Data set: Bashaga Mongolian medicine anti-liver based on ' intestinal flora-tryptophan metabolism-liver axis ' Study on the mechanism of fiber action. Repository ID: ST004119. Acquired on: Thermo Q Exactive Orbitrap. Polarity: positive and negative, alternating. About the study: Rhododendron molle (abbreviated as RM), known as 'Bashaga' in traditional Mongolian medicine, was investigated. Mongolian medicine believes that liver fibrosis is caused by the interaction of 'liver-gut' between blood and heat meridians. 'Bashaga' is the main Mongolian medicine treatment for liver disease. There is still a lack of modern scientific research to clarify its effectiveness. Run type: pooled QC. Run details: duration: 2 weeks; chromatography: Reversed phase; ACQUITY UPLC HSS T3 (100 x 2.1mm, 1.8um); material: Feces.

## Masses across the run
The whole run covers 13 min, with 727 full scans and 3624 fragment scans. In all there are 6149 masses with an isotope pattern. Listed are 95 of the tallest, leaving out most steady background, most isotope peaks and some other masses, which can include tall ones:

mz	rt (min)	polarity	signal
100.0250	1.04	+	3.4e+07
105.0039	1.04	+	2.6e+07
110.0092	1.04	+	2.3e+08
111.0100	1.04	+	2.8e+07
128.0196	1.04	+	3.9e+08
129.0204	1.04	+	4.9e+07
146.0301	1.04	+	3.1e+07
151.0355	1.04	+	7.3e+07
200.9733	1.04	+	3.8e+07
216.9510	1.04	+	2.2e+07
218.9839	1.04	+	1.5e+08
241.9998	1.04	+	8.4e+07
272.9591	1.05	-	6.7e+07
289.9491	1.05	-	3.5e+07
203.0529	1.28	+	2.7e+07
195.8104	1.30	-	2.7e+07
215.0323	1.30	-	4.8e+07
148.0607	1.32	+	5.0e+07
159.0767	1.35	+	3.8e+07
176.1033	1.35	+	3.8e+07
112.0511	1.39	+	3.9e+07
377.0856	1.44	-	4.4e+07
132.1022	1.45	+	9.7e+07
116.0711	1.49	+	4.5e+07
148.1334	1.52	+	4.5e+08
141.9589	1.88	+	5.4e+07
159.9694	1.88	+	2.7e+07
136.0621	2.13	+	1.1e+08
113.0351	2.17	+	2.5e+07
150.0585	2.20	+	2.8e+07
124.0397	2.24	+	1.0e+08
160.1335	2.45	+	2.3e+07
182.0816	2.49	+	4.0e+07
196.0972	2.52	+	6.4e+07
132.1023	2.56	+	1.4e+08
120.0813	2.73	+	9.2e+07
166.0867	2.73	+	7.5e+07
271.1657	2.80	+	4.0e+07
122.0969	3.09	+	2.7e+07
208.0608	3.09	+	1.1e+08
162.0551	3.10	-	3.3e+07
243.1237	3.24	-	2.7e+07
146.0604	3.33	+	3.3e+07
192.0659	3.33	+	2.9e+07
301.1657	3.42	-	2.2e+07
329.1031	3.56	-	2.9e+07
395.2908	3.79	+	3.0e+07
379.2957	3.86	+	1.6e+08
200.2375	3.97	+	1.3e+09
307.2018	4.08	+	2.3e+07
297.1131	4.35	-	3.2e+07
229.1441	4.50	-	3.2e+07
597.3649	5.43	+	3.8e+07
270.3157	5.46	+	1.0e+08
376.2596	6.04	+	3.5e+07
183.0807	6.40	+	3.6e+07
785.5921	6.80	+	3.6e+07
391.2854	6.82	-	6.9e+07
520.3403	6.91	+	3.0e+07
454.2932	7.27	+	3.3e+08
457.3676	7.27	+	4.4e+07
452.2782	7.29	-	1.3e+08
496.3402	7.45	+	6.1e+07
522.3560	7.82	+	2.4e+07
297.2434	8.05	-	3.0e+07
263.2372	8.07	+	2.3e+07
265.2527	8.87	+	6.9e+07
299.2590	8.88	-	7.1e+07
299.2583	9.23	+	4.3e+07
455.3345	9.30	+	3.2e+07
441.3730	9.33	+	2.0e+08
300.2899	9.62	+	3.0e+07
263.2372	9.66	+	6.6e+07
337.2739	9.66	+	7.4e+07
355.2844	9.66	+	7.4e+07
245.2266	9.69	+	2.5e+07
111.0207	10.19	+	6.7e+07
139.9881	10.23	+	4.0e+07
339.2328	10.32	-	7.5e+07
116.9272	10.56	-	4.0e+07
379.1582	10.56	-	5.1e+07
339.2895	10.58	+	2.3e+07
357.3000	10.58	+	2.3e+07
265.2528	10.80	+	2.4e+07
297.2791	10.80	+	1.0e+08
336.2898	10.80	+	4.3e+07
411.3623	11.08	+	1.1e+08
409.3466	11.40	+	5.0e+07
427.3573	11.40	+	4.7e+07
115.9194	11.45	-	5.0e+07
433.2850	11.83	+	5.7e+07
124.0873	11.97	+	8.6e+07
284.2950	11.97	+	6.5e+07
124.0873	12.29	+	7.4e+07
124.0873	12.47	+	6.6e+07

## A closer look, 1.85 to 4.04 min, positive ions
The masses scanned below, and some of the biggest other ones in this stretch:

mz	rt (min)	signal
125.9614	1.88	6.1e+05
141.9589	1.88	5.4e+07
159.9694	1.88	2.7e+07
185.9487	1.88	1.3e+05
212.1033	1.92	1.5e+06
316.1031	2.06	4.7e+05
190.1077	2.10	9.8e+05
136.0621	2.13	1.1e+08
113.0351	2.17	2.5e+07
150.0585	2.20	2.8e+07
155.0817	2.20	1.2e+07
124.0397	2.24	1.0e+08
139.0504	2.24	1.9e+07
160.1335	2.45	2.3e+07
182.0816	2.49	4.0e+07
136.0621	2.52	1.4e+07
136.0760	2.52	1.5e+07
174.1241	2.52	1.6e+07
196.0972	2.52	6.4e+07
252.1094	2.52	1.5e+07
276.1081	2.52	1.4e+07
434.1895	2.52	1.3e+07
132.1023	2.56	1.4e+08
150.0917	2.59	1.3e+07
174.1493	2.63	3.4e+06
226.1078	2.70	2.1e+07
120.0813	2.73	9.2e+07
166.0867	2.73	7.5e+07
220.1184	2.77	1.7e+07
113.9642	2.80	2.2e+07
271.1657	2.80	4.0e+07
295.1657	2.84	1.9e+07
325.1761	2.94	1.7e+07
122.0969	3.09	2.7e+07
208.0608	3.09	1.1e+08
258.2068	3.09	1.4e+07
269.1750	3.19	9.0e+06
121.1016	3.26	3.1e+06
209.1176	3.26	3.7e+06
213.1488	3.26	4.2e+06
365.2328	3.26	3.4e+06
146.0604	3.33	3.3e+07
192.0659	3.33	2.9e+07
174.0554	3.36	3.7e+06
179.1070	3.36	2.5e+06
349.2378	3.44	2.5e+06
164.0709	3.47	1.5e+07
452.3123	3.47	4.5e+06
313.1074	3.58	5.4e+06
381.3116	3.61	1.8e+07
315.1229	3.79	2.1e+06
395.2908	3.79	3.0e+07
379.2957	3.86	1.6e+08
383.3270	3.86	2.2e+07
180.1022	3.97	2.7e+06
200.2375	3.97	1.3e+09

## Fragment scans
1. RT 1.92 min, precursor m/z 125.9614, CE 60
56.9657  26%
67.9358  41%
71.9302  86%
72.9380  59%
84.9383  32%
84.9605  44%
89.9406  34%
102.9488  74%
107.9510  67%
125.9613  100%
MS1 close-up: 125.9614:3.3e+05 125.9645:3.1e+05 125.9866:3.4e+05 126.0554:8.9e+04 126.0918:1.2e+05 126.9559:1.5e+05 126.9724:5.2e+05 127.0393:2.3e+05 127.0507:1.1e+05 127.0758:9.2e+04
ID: Reads as inorganic or metal-containing ion. Confidence 0.80. The spectrum may be mixed.

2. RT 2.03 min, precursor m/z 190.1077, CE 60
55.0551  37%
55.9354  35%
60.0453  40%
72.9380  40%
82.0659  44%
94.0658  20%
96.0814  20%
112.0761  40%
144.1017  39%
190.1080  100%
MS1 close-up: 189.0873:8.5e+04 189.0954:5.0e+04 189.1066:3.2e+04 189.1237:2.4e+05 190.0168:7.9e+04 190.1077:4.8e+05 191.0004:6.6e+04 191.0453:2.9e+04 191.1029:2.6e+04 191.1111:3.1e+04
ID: Ion formula C8H16NO4+; adduct and structure open. Confidence 1.00.
Assigned peaks:
190.1080 C8H16NO4+ (precursor)
144.1017 C7H14NO2+ (loss of CH2O2)
112.0761 C6H10NO+ (loss of C2H6O3)
96.0814 C6H10N+ (loss of C2H6O4)
94.0658 C6H8N+
82.0659 C5H8N+
60.0453 C2H6NO+
55.0551 C4H7+

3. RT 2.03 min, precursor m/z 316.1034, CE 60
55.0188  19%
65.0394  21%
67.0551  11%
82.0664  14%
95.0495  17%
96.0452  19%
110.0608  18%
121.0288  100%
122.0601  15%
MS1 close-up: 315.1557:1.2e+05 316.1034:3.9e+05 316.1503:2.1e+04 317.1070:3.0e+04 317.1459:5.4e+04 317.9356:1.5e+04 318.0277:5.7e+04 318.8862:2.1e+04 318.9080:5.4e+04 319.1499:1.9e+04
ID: Ion formula C13H18NO8+; adduct and structure open. This scan alone may not settle the call. Confidence 0.92.
Assigned peaks:
122.0601 C7H8NO+
121.0288 C7H5O2+
110.0608 C6H8NO+
96.0452 C5H6NO+
95.0495 C6H7O+
82.0664 C5H8N+
67.0551 C5H7+
65.0394 C5H5+
55.0188 C3H3O+

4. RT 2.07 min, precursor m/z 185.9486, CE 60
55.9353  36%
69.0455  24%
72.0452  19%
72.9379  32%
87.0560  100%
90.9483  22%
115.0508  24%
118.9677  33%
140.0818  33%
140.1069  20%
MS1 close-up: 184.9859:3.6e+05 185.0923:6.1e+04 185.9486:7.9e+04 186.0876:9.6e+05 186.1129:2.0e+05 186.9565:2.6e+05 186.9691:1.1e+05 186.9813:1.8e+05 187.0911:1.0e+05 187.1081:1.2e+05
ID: Reads as inorganic or metal-containing ion. Confidence 0.80. The spectrum may be mixed.

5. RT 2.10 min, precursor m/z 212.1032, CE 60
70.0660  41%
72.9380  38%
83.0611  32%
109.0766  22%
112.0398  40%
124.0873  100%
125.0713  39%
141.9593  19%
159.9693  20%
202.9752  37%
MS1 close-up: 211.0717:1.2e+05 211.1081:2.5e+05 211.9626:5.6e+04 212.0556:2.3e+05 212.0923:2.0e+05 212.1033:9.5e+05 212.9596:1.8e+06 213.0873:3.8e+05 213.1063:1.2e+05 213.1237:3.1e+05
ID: Ion C9H14N3O3+, likely [M+H]+ of C9H13N3O3; structure open. Confidence 0.94. Class: Carboxylic acids and derivatives.
Assigned peaks:
125.0713 C6H9N2O+ (loss of C3H5NO2)
124.0873 C6H10N3+ (loss of C3H4O3)
112.0398 C5H6NO2+
109.0766 C6H9N2+
83.0611 C4H7N2+
70.0660 C4H8N+
Possible structures for C9H13N3O3 [M+H]+ (probability):
0.11 N-Acetyl-3-methylhistidine, CC(=O)NC(Cc1cncn1C)C(=O)O
0.07 N-Acetyl-1-methyl-histidine, CC(=O)NC(Cc1cn(C)cn1)C(=O)O
0.82 something else

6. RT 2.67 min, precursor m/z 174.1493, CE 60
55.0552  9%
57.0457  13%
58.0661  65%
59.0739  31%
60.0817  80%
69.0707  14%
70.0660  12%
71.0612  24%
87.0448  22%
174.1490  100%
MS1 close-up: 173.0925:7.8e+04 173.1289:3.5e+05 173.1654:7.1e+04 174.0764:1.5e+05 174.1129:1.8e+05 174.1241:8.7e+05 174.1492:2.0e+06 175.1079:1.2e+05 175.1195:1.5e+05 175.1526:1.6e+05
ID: Ion formula C9H20NO2+; adduct and structure open. Confidence 1.00. Class: Carboxylic acids and derivatives.
Assigned peaks:
174.1490 C9H20NO2+ (precursor)
87.0448 C4H7O2+ (loss of C5H13N)
70.0660 C4H8N+
69.0707 C5H9+
60.0817 C3H10N+
58.0661 C3H8N+
55.0552 C4H7+
Possible structures for C9H19NO2 [M+H]+ (probability):
0.17 3-methyl-2-(trimethylammonio)pentanoate, CCC(C)C(C(=O)[O-])[N+](C)(C)C
0.11 [(1S)-1-carboxy-3-methylbutyl]-trimethylazanium, CC(C)CC(C(=O)[O-])[N+](C)(C)C
0.72 something else

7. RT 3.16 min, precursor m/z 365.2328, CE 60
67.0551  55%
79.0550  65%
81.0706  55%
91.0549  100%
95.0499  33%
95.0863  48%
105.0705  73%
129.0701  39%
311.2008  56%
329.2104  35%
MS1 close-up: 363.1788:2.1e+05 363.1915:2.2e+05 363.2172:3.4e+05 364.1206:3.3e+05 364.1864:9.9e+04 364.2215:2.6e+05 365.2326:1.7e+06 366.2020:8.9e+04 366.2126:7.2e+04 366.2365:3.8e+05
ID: The ion is best explained as C21H33O5+.
Assigned peaks:
129.0701 C10H9+
105.0705 C8H9+
95.0863 C7H11+
95.0499 C6H7O+
91.0549 C7H7+
81.0706 C6H9+
79.0550 C6H7+
67.0551 C5H7+

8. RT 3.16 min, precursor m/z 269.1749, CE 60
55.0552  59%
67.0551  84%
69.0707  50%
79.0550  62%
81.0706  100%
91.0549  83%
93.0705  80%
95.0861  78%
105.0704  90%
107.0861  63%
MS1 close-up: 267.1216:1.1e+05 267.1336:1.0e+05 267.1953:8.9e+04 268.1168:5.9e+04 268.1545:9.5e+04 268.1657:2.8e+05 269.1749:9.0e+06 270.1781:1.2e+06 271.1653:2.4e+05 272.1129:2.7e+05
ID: Ion formula C15H25O4+; adduct and structure open. Confidence 1.00.
Assigned peaks:
107.0861 C8H11+
105.0704 C8H9+
95.0861 C7H11+
93.0705 C7H9+
91.0549 C7H7+
81.0706 C6H9+
79.0550 C6H7+
69.0707 C5H9+
67.0551 C5H7+
55.0552 C4H7+

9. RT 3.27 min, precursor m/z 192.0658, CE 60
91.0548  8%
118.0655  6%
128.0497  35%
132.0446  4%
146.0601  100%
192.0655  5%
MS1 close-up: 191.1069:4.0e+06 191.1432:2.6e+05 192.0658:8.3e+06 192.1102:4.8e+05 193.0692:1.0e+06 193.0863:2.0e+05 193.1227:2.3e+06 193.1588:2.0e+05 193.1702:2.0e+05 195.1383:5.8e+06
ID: (2-oxo-2,3-dihydro-1H-indol-3-yl)acetic acid, C10H9NO3, [M+H]+, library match (level 2). SMILES O=C(O)CC1C(=O)Nc2ccccc21 Could also be 2-oxo-1,2,3,4-tetrahydroquinoline-4-carboxylic acid (O=C1CC(C(=O)O)c2ccccc2N1). Belongs to Organoheterocyclic compounds / Indoles and derivatives.
Assigned peaks:
192.0655 C10H10NO3+ (precursor)
146.0601 C9H8NO+ (loss of CH2O2)
132.0446 C8H6NO+ (loss of C2H4O2)
128.0497 C9H6N+ (loss of CH2O2 + H2O)
118.0655 C8H8N+ (loss of C2H2O3)
91.0548 C7H7+

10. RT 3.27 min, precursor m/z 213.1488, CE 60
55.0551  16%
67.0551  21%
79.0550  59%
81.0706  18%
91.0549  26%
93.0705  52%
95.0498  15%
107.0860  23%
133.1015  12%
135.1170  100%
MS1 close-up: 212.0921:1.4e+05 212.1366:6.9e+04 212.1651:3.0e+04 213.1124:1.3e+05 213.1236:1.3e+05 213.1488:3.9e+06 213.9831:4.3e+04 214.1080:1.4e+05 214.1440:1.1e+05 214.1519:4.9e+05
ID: Ion formula C12H21O3+; adduct and structure open. Confidence 1.00.
Assigned peaks:
135.1170 C10H15+ (loss of C2H6O3)
133.1015 C10H13+
107.0860 C8H11+
95.0498 C6H7O+
93.0705 C7H9+
91.0549 C7H7+
81.0706 C6H9+
79.0550 C6H7+
67.0551 C5H7+
55.0551 C4H7+
Possible structures for C12H22O4 [M+H-H2O]+ (probability):
0.13 Dodecanedioic acid, O=C(O)CCCCCCCCCCC(=O)O
0.87 something else

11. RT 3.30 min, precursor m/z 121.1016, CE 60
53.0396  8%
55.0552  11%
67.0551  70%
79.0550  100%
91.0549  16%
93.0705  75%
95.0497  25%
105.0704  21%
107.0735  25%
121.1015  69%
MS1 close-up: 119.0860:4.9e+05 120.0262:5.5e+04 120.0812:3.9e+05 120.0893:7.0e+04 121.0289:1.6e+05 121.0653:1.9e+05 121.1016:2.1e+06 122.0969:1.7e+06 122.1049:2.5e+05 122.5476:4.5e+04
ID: Ion formula C9H13+; adduct and structure open. Confidence 1.00.
Assigned peaks:
121.1015 C9H13+ (precursor)
105.0704 C8H9+ (loss of CH4)
93.0705 C7H9+ (loss of C2H4)
91.0549 C7H7+ (loss of C2H6)
79.0550 C6H7+ (loss of C3H6)
67.0551 C5H7+ (loss of C4H6)
55.0552 C4H7+ (loss of C5H6)
53.0396 C4H5+ (loss of C5H8)

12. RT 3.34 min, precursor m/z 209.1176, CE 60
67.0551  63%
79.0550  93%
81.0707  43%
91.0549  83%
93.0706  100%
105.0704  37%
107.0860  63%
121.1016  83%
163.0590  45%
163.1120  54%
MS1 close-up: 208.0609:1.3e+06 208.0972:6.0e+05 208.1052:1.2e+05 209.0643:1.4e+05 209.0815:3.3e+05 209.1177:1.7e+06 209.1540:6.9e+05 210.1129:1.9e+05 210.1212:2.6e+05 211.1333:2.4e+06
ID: Ion formula C12H17O3+; adduct and structure open. Confidence 0.99.
Assigned peaks:
163.1120 C11H15O+ (loss of CH2O2)
121.1016 C9H13+ (loss of C3H4O3)
107.0860 C8H11+
105.0704 C8H9+
93.0706 C7H9+
91.0549 C7H7+
81.0707 C6H9+
79.0550 C6H7+
67.0551 C5H7+

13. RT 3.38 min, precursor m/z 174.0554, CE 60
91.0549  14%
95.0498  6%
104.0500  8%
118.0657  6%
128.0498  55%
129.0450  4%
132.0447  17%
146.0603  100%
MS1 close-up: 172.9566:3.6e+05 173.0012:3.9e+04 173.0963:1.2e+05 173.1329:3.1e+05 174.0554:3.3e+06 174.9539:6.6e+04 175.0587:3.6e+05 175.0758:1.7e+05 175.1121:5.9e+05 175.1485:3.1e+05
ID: Comes out with scan 9, and together they fit one molecule, C10H9NO3, as [M+H]+ there and [M+H-H2O]+ here. The ion is then C10H8NO2+.
Assigned peaks:
146.0603 C9H8NO+ (loss of CO)
132.0447 C8H6NO+ (loss of C2H2O)
128.0498 C9H6N+ (loss of CH2O2)
118.0657 C8H8N+ (loss of C2O2)
104.0500 C7H6N+ (loss of C3H2O2)
91.0549 C7H7+ (loss of C3HNO2)

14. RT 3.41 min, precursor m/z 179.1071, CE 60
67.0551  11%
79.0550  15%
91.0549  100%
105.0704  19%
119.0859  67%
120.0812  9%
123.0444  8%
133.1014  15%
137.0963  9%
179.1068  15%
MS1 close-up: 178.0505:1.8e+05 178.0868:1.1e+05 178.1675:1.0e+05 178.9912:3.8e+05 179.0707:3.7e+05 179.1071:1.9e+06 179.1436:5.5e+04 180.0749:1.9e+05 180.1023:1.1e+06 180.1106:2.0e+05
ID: Ion formula C11H15O2+; adduct and structure open. Confidence 1.00.
Assigned peaks:
179.1068 C11H15O2+ (precursor)
137.0963 C9H13O+ (loss of C2H2O)
133.1014 C10H13+ (loss of CH2O2)
123.0444 C7H7O2+ (loss of C4H8)
119.0859 C9H11+ (loss of C2H4O2)
105.0704 C8H9+ (loss of C3H6O2)
91.0549 C7H7+ (loss of C4H8O2)
79.0550 C6H7+
67.0551 C5H7+

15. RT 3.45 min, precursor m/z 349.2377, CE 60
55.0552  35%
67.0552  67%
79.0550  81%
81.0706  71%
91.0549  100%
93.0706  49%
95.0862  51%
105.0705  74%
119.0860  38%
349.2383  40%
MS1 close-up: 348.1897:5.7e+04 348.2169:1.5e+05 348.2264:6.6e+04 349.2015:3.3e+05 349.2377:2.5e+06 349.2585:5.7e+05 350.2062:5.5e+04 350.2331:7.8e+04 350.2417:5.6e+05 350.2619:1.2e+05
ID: Ion formula C21H33O4+; adduct and structure open. Confidence 1.00.
Assigned peaks:
349.2383 C21H33O4+ (precursor)
119.0860 C9H11+
105.0705 C8H9+
95.0862 C7H11+
93.0706 C7H9+
91.0549 C7H7+
81.0706 C6H9+
79.0550 C6H7+
67.0552 C5H7+
55.0552 C4H7+

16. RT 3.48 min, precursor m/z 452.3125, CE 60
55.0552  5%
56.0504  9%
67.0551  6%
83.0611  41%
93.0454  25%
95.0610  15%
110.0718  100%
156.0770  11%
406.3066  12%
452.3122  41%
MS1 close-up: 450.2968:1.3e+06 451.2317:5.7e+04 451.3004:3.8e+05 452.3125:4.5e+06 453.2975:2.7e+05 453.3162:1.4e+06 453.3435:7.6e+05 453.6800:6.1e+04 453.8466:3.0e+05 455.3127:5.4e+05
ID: Ion C24H42N3O5+, likely [M+H]+ of C24H41N3O5; structure open. Confidence 0.92. Class: Carboxylic acids and derivatives.
Assigned peaks:
452.3122 C24H42N3O5+ (precursor)
156.0770 C6H10N3O2+
110.0718 C5H8N3+
95.0610 C5H7N2+
93.0454 C5H5N2+
83.0611 C4H7N2+
67.0551 C5H7+
56.0504 C3H6N+
55.0552 C4H7+
Possible structures for C24H41N3O5 [M+H]+ (probability):
0.09 O=C(O)CCCCCCCCCCCCCCCCC(=O)NC(Cc1cnc[nH]1)C(=O)O (in silico)
0.05 O=C(CCCCCCCC1OC1CCCCCCCCO)NC(Cc1cnc[nH]1)C(=O)O (in silico)
0.86 something else

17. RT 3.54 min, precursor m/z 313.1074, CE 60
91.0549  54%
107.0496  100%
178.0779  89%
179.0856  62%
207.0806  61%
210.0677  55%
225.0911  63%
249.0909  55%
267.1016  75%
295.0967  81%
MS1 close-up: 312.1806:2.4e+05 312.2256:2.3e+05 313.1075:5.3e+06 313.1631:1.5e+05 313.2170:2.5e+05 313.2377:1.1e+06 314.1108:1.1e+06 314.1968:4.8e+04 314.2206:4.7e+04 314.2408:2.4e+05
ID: Ion formula C18H17O5+; adduct and structure open. Confidence 0.99.
Assigned peaks:
210.0677 C14H10O2+•
207.0806 C15H11O+
179.0856 C14H11+
178.0779 C14H10+•
107.0496 C7H7O+
91.0549 C7H7+

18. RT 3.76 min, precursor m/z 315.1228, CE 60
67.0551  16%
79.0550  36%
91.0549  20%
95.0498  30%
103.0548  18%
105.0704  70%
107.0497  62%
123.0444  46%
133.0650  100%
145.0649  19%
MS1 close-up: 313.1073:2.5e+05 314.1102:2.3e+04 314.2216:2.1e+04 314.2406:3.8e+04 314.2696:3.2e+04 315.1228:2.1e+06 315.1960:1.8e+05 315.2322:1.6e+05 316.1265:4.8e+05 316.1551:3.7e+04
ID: Ion C18H19O5+, likely [M+H]+ of C18H18O5; structure open. Confidence 0.81.
Assigned peaks:
145.0649 C10H9O+
133.0650 C9H9O+
123.0444 C7H7O2+
107.0497 C7H7O+
105.0704 C8H9+
103.0548 C8H7+
95.0498 C6H7O+
91.0549 C7H7+
79.0550 C6H7+
67.0551 C5H7+
Possible structures for C18H18O5 [M+H]+ (probability):
0.15 5-Hydroxyenterolactone, O=C1OCC(Cc2cccc(O)c2)C1Cc1cc(O)cc(O)c1
0.05 O=C1OCC(C(O)c2cccc(O)c2)C1Cc1cccc(O)c1
0.04 6-Hydroxyenterolactone, O=C1OCC(Cc2cccc(O)c2)C1Cc1cc(O)ccc1O
0.03 2-Hydroxyenterolactone, O=C1OCC(Cc2cccc(O)c2)C1Cc1cccc(O)c1O
0.73 something else

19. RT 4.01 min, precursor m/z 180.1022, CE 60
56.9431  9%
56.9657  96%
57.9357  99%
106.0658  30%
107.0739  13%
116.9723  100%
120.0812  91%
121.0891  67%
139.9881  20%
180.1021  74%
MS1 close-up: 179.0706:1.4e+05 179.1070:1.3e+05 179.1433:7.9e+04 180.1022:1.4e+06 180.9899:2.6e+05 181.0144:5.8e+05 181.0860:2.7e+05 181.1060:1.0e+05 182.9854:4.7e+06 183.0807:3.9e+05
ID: Ion formula C10H14NO2+; adduct and structure open. Some main peaks are unassigned, so the spectrum may be mixed.

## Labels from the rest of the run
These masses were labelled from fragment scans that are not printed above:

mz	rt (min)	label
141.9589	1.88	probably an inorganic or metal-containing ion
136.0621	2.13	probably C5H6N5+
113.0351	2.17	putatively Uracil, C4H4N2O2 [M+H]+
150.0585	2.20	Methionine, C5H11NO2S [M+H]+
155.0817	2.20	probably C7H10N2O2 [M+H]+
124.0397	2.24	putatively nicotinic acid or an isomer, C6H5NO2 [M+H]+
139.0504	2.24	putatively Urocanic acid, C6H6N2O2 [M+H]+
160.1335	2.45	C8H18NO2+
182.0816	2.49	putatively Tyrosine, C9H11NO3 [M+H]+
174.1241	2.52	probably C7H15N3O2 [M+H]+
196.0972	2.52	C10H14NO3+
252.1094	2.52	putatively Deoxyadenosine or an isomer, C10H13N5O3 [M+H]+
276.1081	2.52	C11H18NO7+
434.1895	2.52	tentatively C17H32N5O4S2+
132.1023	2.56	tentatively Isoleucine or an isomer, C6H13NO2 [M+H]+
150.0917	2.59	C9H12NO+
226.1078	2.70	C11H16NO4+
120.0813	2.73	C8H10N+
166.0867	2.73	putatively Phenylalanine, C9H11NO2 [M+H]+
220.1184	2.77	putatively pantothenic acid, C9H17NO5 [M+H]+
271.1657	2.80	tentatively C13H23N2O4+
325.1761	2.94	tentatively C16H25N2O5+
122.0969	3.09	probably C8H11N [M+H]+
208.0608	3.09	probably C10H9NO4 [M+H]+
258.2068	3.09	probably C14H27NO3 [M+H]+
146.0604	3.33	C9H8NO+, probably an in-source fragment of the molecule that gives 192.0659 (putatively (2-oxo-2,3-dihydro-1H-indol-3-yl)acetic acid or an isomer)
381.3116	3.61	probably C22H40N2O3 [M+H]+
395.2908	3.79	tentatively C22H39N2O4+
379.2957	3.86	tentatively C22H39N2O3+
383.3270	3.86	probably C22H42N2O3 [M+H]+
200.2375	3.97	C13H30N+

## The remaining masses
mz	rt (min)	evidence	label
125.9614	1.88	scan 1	probably an inorganic or metal-containing ion
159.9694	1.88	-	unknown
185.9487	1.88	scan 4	probably an inorganic or metal-containing ion
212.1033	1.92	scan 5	probably C9H13N3O3 [M+H]+
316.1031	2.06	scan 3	probably C13H18NO8+
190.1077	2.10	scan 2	C8H16NO4+
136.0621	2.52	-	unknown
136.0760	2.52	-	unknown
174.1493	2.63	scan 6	C9H20NO2+
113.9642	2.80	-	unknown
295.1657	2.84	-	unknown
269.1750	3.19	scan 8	C15H25O4+
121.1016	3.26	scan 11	C9H13+
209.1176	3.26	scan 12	C12H17O3+
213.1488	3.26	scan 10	C12H21O3+
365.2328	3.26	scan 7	C21H33O5+
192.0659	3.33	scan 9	putatively (2-oxo-2,3-dihydro-1H-indol-3-yl)acetic acid or an isomer, C10H9NO3 [M+H]+
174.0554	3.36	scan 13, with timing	probably [M+H-H2O]+ of the molecule that gives 192.0659 (putatively (2-oxo-2,3-dihydro-1H-indol-3-yl)acetic acid or an isomer)
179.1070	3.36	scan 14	C11H15O2+
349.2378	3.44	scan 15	C21H33O4+
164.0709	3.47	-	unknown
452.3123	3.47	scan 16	probably C24H41N3O5 [M+H]+
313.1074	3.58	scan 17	C18H17O5+
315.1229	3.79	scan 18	probably C18H18O5 [M+H]+
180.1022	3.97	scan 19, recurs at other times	probably C10H14NO2+ (the spectrum may be mixed) (perhaps background, or a peak's tail)

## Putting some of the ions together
- At 3.33 min, 3 masses probably come from one molecule, putatively (2-oxo-2,3-dihydro-1H-indol-3-yl)acetic acid or an isomer (C10H9NO3): 192.0659 [M+H]+, 174.0554 [M+H-H2O]+ and 146.0604 fragment.